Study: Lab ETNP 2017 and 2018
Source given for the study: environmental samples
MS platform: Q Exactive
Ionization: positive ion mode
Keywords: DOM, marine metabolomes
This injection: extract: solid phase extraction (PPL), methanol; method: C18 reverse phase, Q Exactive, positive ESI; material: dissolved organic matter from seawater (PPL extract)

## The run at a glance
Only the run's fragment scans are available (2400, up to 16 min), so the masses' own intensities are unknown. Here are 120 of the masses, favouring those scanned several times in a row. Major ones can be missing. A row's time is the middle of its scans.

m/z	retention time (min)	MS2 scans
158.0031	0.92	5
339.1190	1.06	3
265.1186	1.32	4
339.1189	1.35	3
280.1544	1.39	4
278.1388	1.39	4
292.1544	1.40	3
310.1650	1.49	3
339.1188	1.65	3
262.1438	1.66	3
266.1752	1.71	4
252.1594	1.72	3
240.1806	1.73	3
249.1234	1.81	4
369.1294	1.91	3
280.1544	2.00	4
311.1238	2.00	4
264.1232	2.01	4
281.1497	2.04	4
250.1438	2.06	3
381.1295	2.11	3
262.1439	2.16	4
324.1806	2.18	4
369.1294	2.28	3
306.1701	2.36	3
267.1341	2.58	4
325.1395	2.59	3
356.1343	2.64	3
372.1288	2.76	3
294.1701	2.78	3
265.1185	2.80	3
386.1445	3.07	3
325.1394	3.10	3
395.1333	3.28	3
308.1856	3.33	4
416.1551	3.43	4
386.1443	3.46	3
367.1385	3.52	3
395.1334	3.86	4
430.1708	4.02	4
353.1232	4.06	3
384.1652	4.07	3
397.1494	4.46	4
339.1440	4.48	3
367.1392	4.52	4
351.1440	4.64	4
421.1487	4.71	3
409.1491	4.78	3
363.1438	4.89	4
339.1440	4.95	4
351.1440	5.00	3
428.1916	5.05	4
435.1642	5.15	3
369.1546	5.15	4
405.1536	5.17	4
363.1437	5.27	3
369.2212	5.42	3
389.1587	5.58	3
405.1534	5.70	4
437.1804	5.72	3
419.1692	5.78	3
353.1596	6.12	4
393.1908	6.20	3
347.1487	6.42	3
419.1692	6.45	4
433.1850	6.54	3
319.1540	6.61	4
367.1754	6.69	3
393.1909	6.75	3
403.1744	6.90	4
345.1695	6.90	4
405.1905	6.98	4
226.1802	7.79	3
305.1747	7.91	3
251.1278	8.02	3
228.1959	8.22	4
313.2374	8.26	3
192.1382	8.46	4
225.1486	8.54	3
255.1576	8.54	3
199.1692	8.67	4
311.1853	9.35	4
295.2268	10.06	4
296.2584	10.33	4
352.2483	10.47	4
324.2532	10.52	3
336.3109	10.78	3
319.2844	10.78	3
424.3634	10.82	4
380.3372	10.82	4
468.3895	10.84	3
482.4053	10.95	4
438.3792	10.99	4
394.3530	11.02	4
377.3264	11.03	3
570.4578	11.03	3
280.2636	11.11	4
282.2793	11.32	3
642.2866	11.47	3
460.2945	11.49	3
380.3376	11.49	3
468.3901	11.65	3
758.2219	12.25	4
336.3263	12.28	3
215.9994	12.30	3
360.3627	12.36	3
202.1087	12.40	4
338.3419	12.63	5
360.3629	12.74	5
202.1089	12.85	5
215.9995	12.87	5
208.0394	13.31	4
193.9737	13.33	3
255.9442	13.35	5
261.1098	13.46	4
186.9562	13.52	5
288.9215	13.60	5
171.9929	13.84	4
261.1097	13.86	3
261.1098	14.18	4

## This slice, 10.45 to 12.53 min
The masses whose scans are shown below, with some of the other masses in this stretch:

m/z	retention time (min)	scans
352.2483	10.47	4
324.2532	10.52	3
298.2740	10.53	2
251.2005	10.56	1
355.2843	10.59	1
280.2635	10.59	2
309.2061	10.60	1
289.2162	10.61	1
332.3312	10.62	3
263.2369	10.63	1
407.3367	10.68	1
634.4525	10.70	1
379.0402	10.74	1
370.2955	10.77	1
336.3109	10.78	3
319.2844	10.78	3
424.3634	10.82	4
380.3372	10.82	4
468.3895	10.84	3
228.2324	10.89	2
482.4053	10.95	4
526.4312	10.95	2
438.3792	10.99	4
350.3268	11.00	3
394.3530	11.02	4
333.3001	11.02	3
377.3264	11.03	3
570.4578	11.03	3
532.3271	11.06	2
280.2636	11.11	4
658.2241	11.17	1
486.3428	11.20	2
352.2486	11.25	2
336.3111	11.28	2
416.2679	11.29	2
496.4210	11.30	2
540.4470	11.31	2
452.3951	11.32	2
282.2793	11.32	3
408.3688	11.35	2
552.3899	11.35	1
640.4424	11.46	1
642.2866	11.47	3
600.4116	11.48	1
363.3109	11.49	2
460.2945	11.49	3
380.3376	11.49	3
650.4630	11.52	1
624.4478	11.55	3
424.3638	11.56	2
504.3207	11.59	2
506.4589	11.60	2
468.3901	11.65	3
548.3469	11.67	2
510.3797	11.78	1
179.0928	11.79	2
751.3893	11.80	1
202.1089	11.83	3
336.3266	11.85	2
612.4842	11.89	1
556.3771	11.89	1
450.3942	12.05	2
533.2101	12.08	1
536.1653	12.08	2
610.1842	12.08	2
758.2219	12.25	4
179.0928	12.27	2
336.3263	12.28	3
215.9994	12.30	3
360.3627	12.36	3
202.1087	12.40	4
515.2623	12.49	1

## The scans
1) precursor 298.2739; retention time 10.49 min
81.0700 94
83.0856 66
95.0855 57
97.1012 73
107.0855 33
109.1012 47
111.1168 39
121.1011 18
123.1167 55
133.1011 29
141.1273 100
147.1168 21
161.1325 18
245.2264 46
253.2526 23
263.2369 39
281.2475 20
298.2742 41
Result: Composition C18H36NO2+; not identified further.
Assigned peaks:
m/z 298.2742 C18H36NO2+ (precursor)
m/z 281.2475 C18H33O2+ (NH3 lost)
m/z 263.2369 C18H31O+ (H2O + NH3 lost)
m/z 253.2526 C17H33O+ (CH3NO lost)
m/z 245.2264 C18H29+ (2 H2O + NH3 lost)
m/z 161.1325 C12H17+
m/z 147.1168 C11H15+
m/z 141.1273 C9H17O+ (C9H19NO lost)
m/z 133.1011 C10H13+
m/z 123.1167 C9H15+ (C9H21NO2 lost)
m/z 121.1011 C9H13+
m/z 111.1168 C8H15+ (C10H21NO2 lost)
m/z 109.1012 C8H13+ (C10H23NO2 lost)
m/z 107.0855 C8H11+
m/z 97.1012 C7H13+
m/z 95.0855 C7H11+
m/z 83.0856 C6H11+
m/z 81.0700 C6H9+

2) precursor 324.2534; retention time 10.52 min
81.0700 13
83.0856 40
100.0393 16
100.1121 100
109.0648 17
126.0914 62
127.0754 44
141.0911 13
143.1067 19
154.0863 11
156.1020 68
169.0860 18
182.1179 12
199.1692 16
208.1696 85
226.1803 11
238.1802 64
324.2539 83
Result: Likely formula C19H33NO3 ([M+H]+, ion C19H34NO3+).
Assigned peaks:
m/z 324.2539 C19H34NO3+ (precursor)
m/z 238.1802 C14H24NO2+ (C5H10O lost)
m/z 226.1803 C13H24NO2+ (C6H10O lost)
m/z 208.1696 C13H22NO+ (C6H12O2 lost)
m/z 199.1692 C12H23O2+ (C7H11NO lost)
m/z 182.1179 C10H16NO2+ (C9H18O lost)
m/z 169.0860 C9H13O3+ (C10H21N lost)
m/z 156.1020 C8H14NO2+ (C11H20O lost)
m/z 154.0863 C8H12NO2+ (C11H22O lost)
m/z 143.1067 C8H15O2+ (C11H19NO lost)
m/z 141.0911 C8H13O2+ (C11H21NO lost)
m/z 127.0754 C7H11O2+ (C12H23NO lost)
m/z 126.0914 C7H12NO+ (C12H22O2 lost)
m/z 109.0648 C7H9O+
m/z 100.1121 C6H14N+
m/z 100.0393 C4H6NO2+
m/z 83.0856 C6H11+
m/z 81.0700 C6H9+

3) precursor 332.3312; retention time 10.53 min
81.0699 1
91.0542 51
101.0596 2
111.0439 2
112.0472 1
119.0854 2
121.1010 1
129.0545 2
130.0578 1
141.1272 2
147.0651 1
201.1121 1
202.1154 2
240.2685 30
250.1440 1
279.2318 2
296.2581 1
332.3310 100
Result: [M]+ of C23H42N: Benzyl-dimethyl-tetradecylammonium, CCCCCCCCCCCCCC[N+](C)(C)Cc1ccccc1, or an isomer much like it.
Assigned peaks:
m/z 332.3310 C23H42N+ (precursor)
m/z 240.2685 C16H34N+ (C7H8 lost)
m/z 91.0542 C7H7+

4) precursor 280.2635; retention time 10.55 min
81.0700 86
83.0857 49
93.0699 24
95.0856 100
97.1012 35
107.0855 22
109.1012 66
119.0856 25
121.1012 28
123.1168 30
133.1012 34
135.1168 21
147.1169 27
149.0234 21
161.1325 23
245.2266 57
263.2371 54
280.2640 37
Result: Composition C18H34NO+; not identified further.
Assigned peaks:
m/z 280.2640 C18H34NO+ (precursor)
m/z 263.2371 C18H31O+ (NH3 lost)
m/z 245.2266 C18H29+ (H2O + NH3 lost)
m/z 147.1169 C11H15+
m/z 135.1168 C10H15+ (C8H19NO lost)
m/z 133.1012 C10H13+
m/z 123.1168 C9H15+ (C9H19NO lost)
m/z 121.1012 C9H13+ (C9H21NO lost)
m/z 119.0856 C9H11+
m/z 109.1012 C8H13+ (C10H21NO lost)
m/z 107.0855 C8H11+ (C10H23NO lost)
m/z 97.1012 C7H13+ (C11H21NO lost)
m/z 95.0856 C7H11+ (C11H23NO lost)
m/z 93.0699 C7H9+ (C11H25NO lost)
m/z 83.0857 C6H11+ (C12H23NO lost)
m/z 81.0700 C6H9+ (C12H25NO lost)

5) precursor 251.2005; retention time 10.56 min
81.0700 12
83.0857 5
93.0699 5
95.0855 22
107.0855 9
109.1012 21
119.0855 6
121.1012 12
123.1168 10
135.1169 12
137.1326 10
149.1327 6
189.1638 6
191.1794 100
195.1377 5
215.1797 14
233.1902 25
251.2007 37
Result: Likely formula C16H26O2 ([M+H]+, ion C16H27O2+).
Assigned peaks:
m/z 251.2007 C16H27O2+ (precursor)
m/z 233.1902 C16H25O+ (H2O lost)
m/z 215.1797 C16H23+ (2 H2O lost)
m/z 195.1377 C12H19O2+ (C4H8 lost)
m/z 191.1794 C14H23+ (C2H4O2 lost)
m/z 189.1638 C14H21+ (C2H6O2 lost)
m/z 149.1327 C11H17+ (C5H10O2 lost)
m/z 137.1326 C10H17+ (C6H10O2 lost)
m/z 135.1169 C10H15+ (C6H12O2 lost)
m/z 123.1168 C9H15+ (C7H12O2 lost)
m/z 121.1012 C9H13+ (C7H14O2 lost)
m/z 119.0855 C9H11+ (C7H16O2 lost)
m/z 109.1012 C8H13+ (C8H14O2 lost)
m/z 107.0855 C8H11+ (C8H16O2 lost)
m/z 95.0855 C7H11+ (C9H16O2 lost)
m/z 93.0699 C7H9+ (C9H18O2 lost)
m/z 83.0857 C6H11+ (C10H16O2 lost)
m/z 81.0700 C6H9+ (C10H18O2 lost)
Candidates for C16H26O2 [M+H]+, with the chance of each:
Sclareolide, CC1(C)CCCC2(C)C1CCC1(C)OC(=O)CC12, p=23%
something else, p=77%

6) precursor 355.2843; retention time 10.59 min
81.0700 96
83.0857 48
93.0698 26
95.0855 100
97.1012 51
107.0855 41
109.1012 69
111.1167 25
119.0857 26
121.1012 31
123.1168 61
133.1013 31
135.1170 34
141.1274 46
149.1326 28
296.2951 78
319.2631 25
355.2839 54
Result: Composition C21H39O4+; not identified further.
Assigned peaks:
m/z 355.2839 C21H39O4+ (precursor)
m/z 319.2631 C21H35O2+ (2 H2O lost)
m/z 149.1326 C11H17+
m/z 141.1274 C9H17O+
m/z 135.1170 C10H15+
m/z 133.1013 C10H13+
m/z 123.1168 C9H15+
m/z 121.1012 C9H13+
m/z 119.0857 C9H11+
m/z 111.1167 C8H15+
m/z 109.1012 C8H13+
m/z 107.0855 C8H11+
m/z 97.1012 C7H13+
m/z 95.0855 C7H11+
m/z 93.0698 C7H9+
m/z 83.0857 C6H11+
m/z 81.0700 C6H9+

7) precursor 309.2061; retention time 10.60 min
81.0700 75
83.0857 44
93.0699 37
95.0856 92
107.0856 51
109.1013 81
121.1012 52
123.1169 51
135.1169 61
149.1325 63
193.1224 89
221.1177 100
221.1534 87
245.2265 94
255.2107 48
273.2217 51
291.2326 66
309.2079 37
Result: Composition C18H29O4+; not identified further.
Assigned peaks:
m/z 309.2079 C18H29O4+ (precursor)
m/z 221.1534 C14H21O2+ (C4H8O2 lost)
m/z 221.1177 C13H17O3+ (C5H12O lost)
m/z 193.1224 C12H17O2+ (C6H12O2 lost)
m/z 149.1325 C11H17+ (C7H12O4 lost)
m/z 135.1169 C10H15+ (C8H14O4 lost)
m/z 123.1169 C9H15+ (C9H14O4 lost)
m/z 121.1012 C9H13+ (C9H16O4 lost)
m/z 109.1013 C8H13+
m/z 107.0856 C8H11+
m/z 95.0856 C7H11+
m/z 93.0699 C7H9+
m/z 83.0857 C6H11+
m/z 81.0700 C6H9+

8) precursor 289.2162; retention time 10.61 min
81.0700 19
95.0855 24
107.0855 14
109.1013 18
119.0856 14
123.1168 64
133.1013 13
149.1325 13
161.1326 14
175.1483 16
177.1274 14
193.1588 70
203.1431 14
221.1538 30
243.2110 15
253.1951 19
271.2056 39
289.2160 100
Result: Composition C19H29O2+; not identified further.
Assigned peaks:
m/z 289.2160 C19H29O2+ (precursor)
m/z 271.2056 C19H27O+ (H2O lost)
m/z 253.1951 C19H25+ (2 H2O lost)
m/z 243.2110 C18H27+ (CH2O2 lost)
m/z 221.1538 C14H21O2+ (C5H8 lost)
m/z 203.1431 C14H19O+ (C5H10O lost)
m/z 193.1588 C13H21O+ (C6H8O lost)
m/z 177.1274 C12H17O+ (C7H12O lost)
m/z 175.1483 C13H19+ (C6H10O2 lost)
m/z 161.1326 C12H17+ (C7H12O2 lost)
m/z 149.1325 C11H17+ (C8H12O2 lost)
m/z 133.1013 C10H13+ (C9H16O2 lost)
m/z 123.1168 C9H15+ (C10H14O2 lost)
m/z 119.0856 C9H11+ (C10H18O2 lost)
m/z 109.1013 C8H13+ (C11H16O2 lost)
m/z 107.0855 C8H11+ (C11H18O2 lost)
m/z 95.0855 C7H11+ (C12H18O2 lost)
m/z 81.0700 C6H9+

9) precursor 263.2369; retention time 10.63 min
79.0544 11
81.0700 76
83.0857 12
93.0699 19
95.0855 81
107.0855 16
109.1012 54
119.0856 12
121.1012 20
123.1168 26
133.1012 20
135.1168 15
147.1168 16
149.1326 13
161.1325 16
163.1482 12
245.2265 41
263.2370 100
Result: Composition C18H31O+; not identified further.
Assigned peaks:
m/z 263.2370 C18H31O+ (precursor)
m/z 245.2265 C18H29+ (H2O lost)
m/z 163.1482 C12H19+ (C6H12O lost)
m/z 161.1325 C12H17+ (C6H14O lost)
m/z 149.1326 C11H17+ (C7H14O lost)
m/z 147.1168 C11H15+ (C7H16O lost)
m/z 135.1168 C10H15+ (C8H16O lost)
m/z 133.1012 C10H13+ (C8H18O lost)
m/z 123.1168 C9H15+ (C9H16O lost)
m/z 121.1012 C9H13+ (C9H18O lost)
m/z 119.0856 C9H11+ (C9H20O lost)
m/z 109.1012 C8H13+ (C10H18O lost)
m/z 107.0855 C8H11+ (C10H20O lost)
m/z 95.0855 C7H11+ (C11H20O lost)
m/z 93.0699 C7H9+ (C11H22O lost)
m/z 83.0857 C6H11+ (C12H20O lost)
m/z 81.0700 C6H9+ (C12H22O lost)
m/z 79.0544 C6H7+ (C12H24O lost)

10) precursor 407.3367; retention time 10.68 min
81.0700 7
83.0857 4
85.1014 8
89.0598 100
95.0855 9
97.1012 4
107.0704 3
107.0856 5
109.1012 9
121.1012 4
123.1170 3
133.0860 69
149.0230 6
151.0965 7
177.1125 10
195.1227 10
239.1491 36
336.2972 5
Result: Tentative: Laureth-5 (C22H46O6, [M+H]+), C(COCCO)OCCOCCOCCOCCCCCCCCCCCC, or a close isomer. Chain, branch and double-bond positions are not determined.
Assigned peaks:
m/z 239.1491 C10H23O6+ (C12H24 lost)
m/z 195.1227 C8H19O5+
m/z 151.0965 C6H15O4+
m/z 97.1012 C7H13+
m/z 85.1014 C6H13+

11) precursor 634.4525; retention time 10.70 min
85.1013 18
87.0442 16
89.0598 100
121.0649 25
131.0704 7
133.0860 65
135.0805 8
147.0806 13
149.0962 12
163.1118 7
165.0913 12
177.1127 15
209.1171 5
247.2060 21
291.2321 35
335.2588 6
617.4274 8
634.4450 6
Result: Nonoxynol-9, C33H60O10, [M+NH4]+, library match (level 2). SMILES CCCCCCCCCc1ccc(OCCOCCOCCOCCOCCOCCOCCOCCOCCO)cc1 No standard was run, so an isomer is possible.
Assigned peaks:
m/z 617.4274 C33H61O10+ (NH3 lost)
m/z 335.2588 C21H35O3+
m/z 291.2321 C19H31O2+
m/z 247.2060 C17H27O+
m/z 209.1171 C12H17O3+
m/z 177.1127 C8H17O4+
m/z 165.0913 C10H13O2+
m/z 163.1118 C11H15O+
m/z 149.0962 C10H13O+
m/z 147.0806 C10H11O+
m/z 135.0805 C9H11O+
m/z 133.0860 C6H13O3+
m/z 131.0704 C6H11O3+
m/z 121.0649 C8H9O+
m/z 89.0598 C4H9O2+
m/z 87.0442 C4H7O2+
m/z 85.1013 C6H13+

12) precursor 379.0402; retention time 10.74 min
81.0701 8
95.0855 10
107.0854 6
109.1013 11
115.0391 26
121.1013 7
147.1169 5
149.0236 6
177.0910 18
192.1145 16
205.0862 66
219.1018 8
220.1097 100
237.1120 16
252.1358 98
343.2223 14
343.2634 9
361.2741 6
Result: Small ions: 147.1169 C11H15+, 121.1013 C9H13+, 115.0391 C5H7O3+, 109.1013 C8H13+, 107.0854 C8H11+, 95.0855 C7H11+, 81.0701 C6H9+.

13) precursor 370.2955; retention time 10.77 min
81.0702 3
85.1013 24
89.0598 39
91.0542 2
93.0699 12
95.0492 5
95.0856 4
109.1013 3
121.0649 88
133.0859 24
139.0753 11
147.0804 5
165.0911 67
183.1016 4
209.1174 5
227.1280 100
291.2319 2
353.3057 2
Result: Likely formula C21H36O4 ([M+NH4]+, ion C21H40NO4+). Likely class: Phenol ethers.
Assigned peaks:
m/z 227.1280 C12H19O4+ (C9H21N lost)
m/z 165.0911 C10H13O2+
m/z 147.0804 C10H11O+
m/z 139.0753 C8H11O2+
m/z 121.0649 C8H9O+
m/z 95.0492 C6H7O+
m/z 93.0699 C7H9+
m/z 85.1013 C6H13+
Candidates for C21H36O4 [M+NH4]+, with the chance of each:
CCCCCCC(C)(C)c1ccc(OCCOCCOCCO)cc1, p=29%
something else, p=71%

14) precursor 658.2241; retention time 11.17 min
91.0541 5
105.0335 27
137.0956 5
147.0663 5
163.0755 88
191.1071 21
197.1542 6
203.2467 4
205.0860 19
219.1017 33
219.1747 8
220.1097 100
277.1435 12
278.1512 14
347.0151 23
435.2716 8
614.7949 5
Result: Formula candidates: C31H36N3O13+, score 0.17. Small ions: 91.0541 C7H7+.

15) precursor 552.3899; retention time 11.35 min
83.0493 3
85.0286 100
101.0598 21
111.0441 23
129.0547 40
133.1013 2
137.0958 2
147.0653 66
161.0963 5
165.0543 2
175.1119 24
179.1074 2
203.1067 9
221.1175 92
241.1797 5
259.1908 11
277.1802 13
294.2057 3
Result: Best ion formula, uncertain: C31H54NO7+. This ion alone may not settle the call.
Assigned peaks:
m/z 277.1802 C17H25O3+
m/z 259.1908 C14H27O4+
m/z 241.1797 C14H25O3+
m/z 221.1175 C13H17O3+
m/z 203.1067 C13H15O2+
m/z 175.1119 C12H15O+
m/z 161.0963 C11H13O+
m/z 147.0653 C6H11O4+
m/z 129.0547 C6H9O3+
m/z 111.0441 C6H7O2+
m/z 101.0598 C5H9O2+
m/z 85.0286 C4H5O2+

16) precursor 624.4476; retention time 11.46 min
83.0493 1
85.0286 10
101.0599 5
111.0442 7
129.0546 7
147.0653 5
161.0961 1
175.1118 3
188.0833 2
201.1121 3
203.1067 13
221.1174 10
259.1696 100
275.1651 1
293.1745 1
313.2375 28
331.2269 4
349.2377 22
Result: Formula candidates: C35H62NO8+, score 0.85. If C35H62NO8+: peaks explained: 349.2377 C21H33O4+, 331.2269 C21H31O3+, 313.2375 C18H33O4+, 259.1696 C17H23O2+, 221.1174 C13H17O3+, 203.1067 C13H15O2+, 147.0653 C6H11O4+, 129.0546 C6H9O3+, 111.0442 C6H7O2+, 101.0599 C5H9O2+, 85.0286 C4H5O2+.

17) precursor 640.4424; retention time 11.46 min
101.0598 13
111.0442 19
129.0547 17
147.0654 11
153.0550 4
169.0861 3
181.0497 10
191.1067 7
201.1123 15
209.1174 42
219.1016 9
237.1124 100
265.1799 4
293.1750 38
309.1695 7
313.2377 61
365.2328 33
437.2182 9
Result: Likely formula C35H58O9 ([M+NH4]+, ion C35H62NO9+).
Assigned peaks:
m/z 365.2328 C21H33O5+
m/z 313.2377 C18H33O4+
m/z 309.1695 C17H25O5+
m/z 293.1750 C17H25O4+
m/z 237.1124 C13H17O4+
m/z 219.1016 C13H15O3+
m/z 209.1174 C12H17O3+
m/z 201.1123 C10H17O4+
m/z 191.1067 C12H15O2+
m/z 181.0497 C9H9O4+
m/z 153.0550 C8H9O3+
m/z 147.0654 C6H11O4+
m/z 129.0547 C6H9O3+
m/z 111.0442 C6H7O2+
m/z 101.0598 C5H9O2+

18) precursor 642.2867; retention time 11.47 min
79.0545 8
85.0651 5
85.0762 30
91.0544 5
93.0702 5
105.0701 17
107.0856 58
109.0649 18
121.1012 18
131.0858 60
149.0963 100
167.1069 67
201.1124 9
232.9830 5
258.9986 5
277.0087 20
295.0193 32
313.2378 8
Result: Formula candidates: C29H44N3O13+, score 0.11. Small ions: 167.1069 C10H15O2+, 149.0963 C10H13O+, 131.0858 C10H11+, 121.1012 C9H13+, 109.0649 C7H9O+, 107.0856 C8H11+, 105.0701 C8H9+, 93.0702 C7H9+, 91.0544 C7H7+, 85.0762 C4H9N2+, 79.0545 C6H7+.

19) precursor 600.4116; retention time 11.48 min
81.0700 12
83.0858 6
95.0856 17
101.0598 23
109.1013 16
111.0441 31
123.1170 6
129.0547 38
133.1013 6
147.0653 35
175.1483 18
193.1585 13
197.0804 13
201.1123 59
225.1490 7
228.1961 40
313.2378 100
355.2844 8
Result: Best ion formula, uncertain: C32H58NO9+. This ion alone may not settle the call.
Assigned peaks:
m/z 355.2844 C21H39O4+
m/z 313.2378 C18H33O4+
m/z 228.1961 C13H26NO2+
m/z 225.1490 C13H21O3+
m/z 201.1123 C10H17O4+
m/z 197.0804 C10H13O4+
m/z 193.1585 C13H21O+
m/z 175.1483 C13H19+
m/z 147.0653 C6H11O4+
m/z 133.1013 C10H13+
m/z 129.0547 C6H9O3+
m/z 123.1170 C9H15+
m/z 111.0441 C6H7O2+
m/z 109.1013 C8H13+
m/z 101.0598 C5H9O2+
m/z 95.0856 C7H11+
m/z 83.0858 C6H11+
m/z 81.0700 C6H9+

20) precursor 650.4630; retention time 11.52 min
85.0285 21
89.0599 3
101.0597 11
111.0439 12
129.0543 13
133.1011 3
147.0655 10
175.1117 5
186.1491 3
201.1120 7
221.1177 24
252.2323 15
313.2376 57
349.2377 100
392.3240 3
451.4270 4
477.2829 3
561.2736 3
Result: Formula candidates: C37H64NO8+, score 0.81. If C37H64NO8+: peaks explained: 349.2377 C21H33O4+, 313.2376 C18H33O4+, 252.2323 C16H30NO+, 221.1177 C13H17O3+, 201.1120 C10H17O4+, 175.1117 C12H15O+, 147.0655 C6H11O4+, 129.0543 C6H9O3+, 111.0439 C6H7O2+, 101.0597 C5H9O2+, 85.0285 C4H5O2+.

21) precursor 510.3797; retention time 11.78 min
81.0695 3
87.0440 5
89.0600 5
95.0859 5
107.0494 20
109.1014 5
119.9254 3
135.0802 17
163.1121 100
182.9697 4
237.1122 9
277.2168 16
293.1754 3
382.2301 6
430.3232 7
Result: Composition C29H52NO6+; not identified further. A better scan would help confirm this.
Assigned peaks:
m/z 277.2168 C18H29O2+
m/z 237.1122 C13H17O4+
m/z 163.1121 C11H15O+
m/z 135.0802 C9H11O+
m/z 109.1014 C8H13+
m/z 107.0494 C7H7O+
m/z 95.0859 C7H11+
m/z 87.0440 C4H7O2+

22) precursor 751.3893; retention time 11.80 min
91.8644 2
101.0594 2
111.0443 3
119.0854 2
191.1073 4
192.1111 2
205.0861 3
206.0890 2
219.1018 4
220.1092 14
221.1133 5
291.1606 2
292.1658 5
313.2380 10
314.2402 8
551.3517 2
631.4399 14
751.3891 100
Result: Small ions: 119.0854 C9H11+, 111.0443 C6H7O2+, 101.0594 C5H9O2+.

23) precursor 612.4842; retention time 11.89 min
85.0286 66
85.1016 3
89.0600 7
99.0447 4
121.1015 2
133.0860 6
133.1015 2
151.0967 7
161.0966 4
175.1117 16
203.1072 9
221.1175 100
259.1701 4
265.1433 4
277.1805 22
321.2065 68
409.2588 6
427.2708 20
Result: Likely formula C35H62O7 ([M+NH4]+, ion C35H66NO7+).
Assigned peaks:
m/z 321.2065 C19H29O4+
m/z 277.1805 C17H25O3+
m/z 221.1175 C13H17O3+
m/z 203.1072 C13H15O2+
m/z 175.1117 C12H15O+
m/z 151.0967 C6H15O4+
m/z 85.0286 C4H5O2+

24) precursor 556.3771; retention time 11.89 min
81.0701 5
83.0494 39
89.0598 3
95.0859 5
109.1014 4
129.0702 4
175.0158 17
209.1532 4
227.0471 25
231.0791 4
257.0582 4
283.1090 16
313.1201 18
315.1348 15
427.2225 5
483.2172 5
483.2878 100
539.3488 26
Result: Formula candidates: C30H55NO6P+, score 0.21. Small ions: 83.0494 C5H7O+.

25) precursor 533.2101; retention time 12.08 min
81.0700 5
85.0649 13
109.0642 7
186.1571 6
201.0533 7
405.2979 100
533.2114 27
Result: Small ions: 85.0649 C5H9O+, 81.0700 C6H9+.

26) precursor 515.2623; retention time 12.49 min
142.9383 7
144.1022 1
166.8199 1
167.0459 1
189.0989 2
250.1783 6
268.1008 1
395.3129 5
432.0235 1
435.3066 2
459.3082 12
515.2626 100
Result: Mass differences fit SO3 to 435.3066. Small ions: 144.1022 C7H14NO2+.

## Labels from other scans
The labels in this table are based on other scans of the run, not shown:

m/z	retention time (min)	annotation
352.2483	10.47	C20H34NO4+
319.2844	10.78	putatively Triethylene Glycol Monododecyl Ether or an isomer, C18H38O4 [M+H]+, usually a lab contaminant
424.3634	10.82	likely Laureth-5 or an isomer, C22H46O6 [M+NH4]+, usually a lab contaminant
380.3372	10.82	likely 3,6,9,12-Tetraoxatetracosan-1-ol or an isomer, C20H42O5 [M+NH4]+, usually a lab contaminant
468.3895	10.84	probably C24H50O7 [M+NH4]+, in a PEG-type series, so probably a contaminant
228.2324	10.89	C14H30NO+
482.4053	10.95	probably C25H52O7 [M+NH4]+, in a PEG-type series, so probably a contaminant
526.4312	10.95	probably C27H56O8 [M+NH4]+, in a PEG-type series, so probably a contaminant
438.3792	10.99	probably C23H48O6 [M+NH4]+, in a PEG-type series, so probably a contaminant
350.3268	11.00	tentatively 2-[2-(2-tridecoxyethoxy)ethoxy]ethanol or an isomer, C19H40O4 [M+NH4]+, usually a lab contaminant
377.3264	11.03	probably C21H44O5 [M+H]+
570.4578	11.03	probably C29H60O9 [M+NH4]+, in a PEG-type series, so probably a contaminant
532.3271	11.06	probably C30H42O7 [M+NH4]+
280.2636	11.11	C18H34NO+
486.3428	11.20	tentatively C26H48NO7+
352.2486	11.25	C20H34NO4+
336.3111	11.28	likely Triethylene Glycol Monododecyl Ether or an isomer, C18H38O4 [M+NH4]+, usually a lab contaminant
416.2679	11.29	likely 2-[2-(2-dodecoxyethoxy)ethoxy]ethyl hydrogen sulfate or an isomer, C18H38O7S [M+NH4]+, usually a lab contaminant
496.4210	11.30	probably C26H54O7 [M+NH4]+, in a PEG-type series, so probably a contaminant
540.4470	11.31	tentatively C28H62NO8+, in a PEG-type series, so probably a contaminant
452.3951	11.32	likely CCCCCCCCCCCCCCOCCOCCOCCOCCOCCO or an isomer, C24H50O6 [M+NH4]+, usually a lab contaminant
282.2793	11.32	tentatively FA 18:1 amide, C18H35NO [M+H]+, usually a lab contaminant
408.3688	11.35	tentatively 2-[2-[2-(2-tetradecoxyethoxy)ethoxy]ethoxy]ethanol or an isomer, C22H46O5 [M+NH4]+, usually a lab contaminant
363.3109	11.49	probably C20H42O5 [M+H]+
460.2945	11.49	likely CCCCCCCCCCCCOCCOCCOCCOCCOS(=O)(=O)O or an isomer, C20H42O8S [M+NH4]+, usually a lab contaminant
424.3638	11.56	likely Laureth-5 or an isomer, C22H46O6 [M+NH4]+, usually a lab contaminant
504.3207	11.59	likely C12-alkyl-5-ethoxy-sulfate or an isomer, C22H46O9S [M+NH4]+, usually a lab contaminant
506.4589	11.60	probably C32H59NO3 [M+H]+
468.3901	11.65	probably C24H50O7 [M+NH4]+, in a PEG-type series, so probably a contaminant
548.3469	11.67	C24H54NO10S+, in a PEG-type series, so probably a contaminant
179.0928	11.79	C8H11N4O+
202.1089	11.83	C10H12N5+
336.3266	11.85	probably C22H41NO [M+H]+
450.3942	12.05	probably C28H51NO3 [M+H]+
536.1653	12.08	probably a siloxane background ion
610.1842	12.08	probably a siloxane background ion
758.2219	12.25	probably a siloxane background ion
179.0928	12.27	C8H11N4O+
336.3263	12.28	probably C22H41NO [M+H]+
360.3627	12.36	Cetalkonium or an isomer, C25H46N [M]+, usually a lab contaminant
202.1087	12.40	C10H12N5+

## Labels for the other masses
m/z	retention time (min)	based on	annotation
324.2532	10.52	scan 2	probably C19H33NO3 [M+H]+
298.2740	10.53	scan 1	C18H36NO2+
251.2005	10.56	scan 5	probably C16H26O2 [M+H]+
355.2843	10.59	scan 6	C21H39O4+
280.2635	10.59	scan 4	C18H34NO+
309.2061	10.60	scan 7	C18H29O4+
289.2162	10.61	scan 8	C19H29O2+
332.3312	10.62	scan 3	Benzyl-dimethyl-tetradecylammonium or an isomer, C23H42N [M]+, usually a lab contaminant
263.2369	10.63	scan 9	C18H31O+
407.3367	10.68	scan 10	tentatively Laureth-5 or an isomer, C22H46O6 [M+H]+, usually a lab contaminant
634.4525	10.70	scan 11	putatively Nonoxynol-9, C33H60O10 [M+NH4]+, usually a lab contaminant
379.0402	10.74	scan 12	not assigned
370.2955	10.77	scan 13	probably C21H36O4 [M+NH4]+, in a PEG-type series, so probably a contaminant
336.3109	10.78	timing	probably [M+NH4]+ of the molecule that gives 319.2844 (putatively Triethylene Glycol Monododecyl Ether or an isomer), usually a lab contaminant
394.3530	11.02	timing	probably [M+NH4]+ of the molecule that gives 377.3264 (C21H44O5)
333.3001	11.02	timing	probably [M+H]+ of the molecule that gives 350.3268 (tentatively 2-[2-(2-tridecoxyethoxy)ethoxy]ethanol or an isomer), usually a lab contaminant
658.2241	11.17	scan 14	not assigned
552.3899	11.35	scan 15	tentatively C31H54NO7+
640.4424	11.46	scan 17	probably C35H58O9 [M+NH4]+
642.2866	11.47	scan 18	not assigned
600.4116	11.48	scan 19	tentatively C32H58NO9+
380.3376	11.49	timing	probably [M+NH4]+ of the molecule that gives 363.3109 (C20H42O5)
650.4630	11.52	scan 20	not assigned
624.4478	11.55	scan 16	not assigned
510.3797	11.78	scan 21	probably C29H52NO6+
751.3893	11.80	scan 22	not assigned
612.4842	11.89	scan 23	probably C35H62O7 [M+NH4]+
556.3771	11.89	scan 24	not assigned
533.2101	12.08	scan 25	not assigned
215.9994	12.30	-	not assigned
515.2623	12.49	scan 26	not assigned

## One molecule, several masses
- At 10.78 min, 2 masses probably come from one molecule, putatively Triethylene Glycol Monododecyl Ether or an isomer (C18H38O4), usually a lab contaminant: 319.2844 [M+H]+ and 336.3109 [M+NH4]+.
- At 11.00 min, 2 masses probably come from one molecule, tentatively 2-[2-(2-tridecoxyethoxy)ethoxy]ethanol or an isomer (C19H40O4), usually a lab contaminant: 350.3268 [M+NH4]+ and 333.3001 [M+H]+.
- At 11.03 min, 2 masses probably come from one molecule, C21H44O5: 377.3264 [M+H]+ and 394.3530 [M+NH4]+.
- At 11.49 min, 2 masses probably come from one molecule, C20H42O5: 363.3109 [M+H]+ and 380.3376 [M+NH4]+.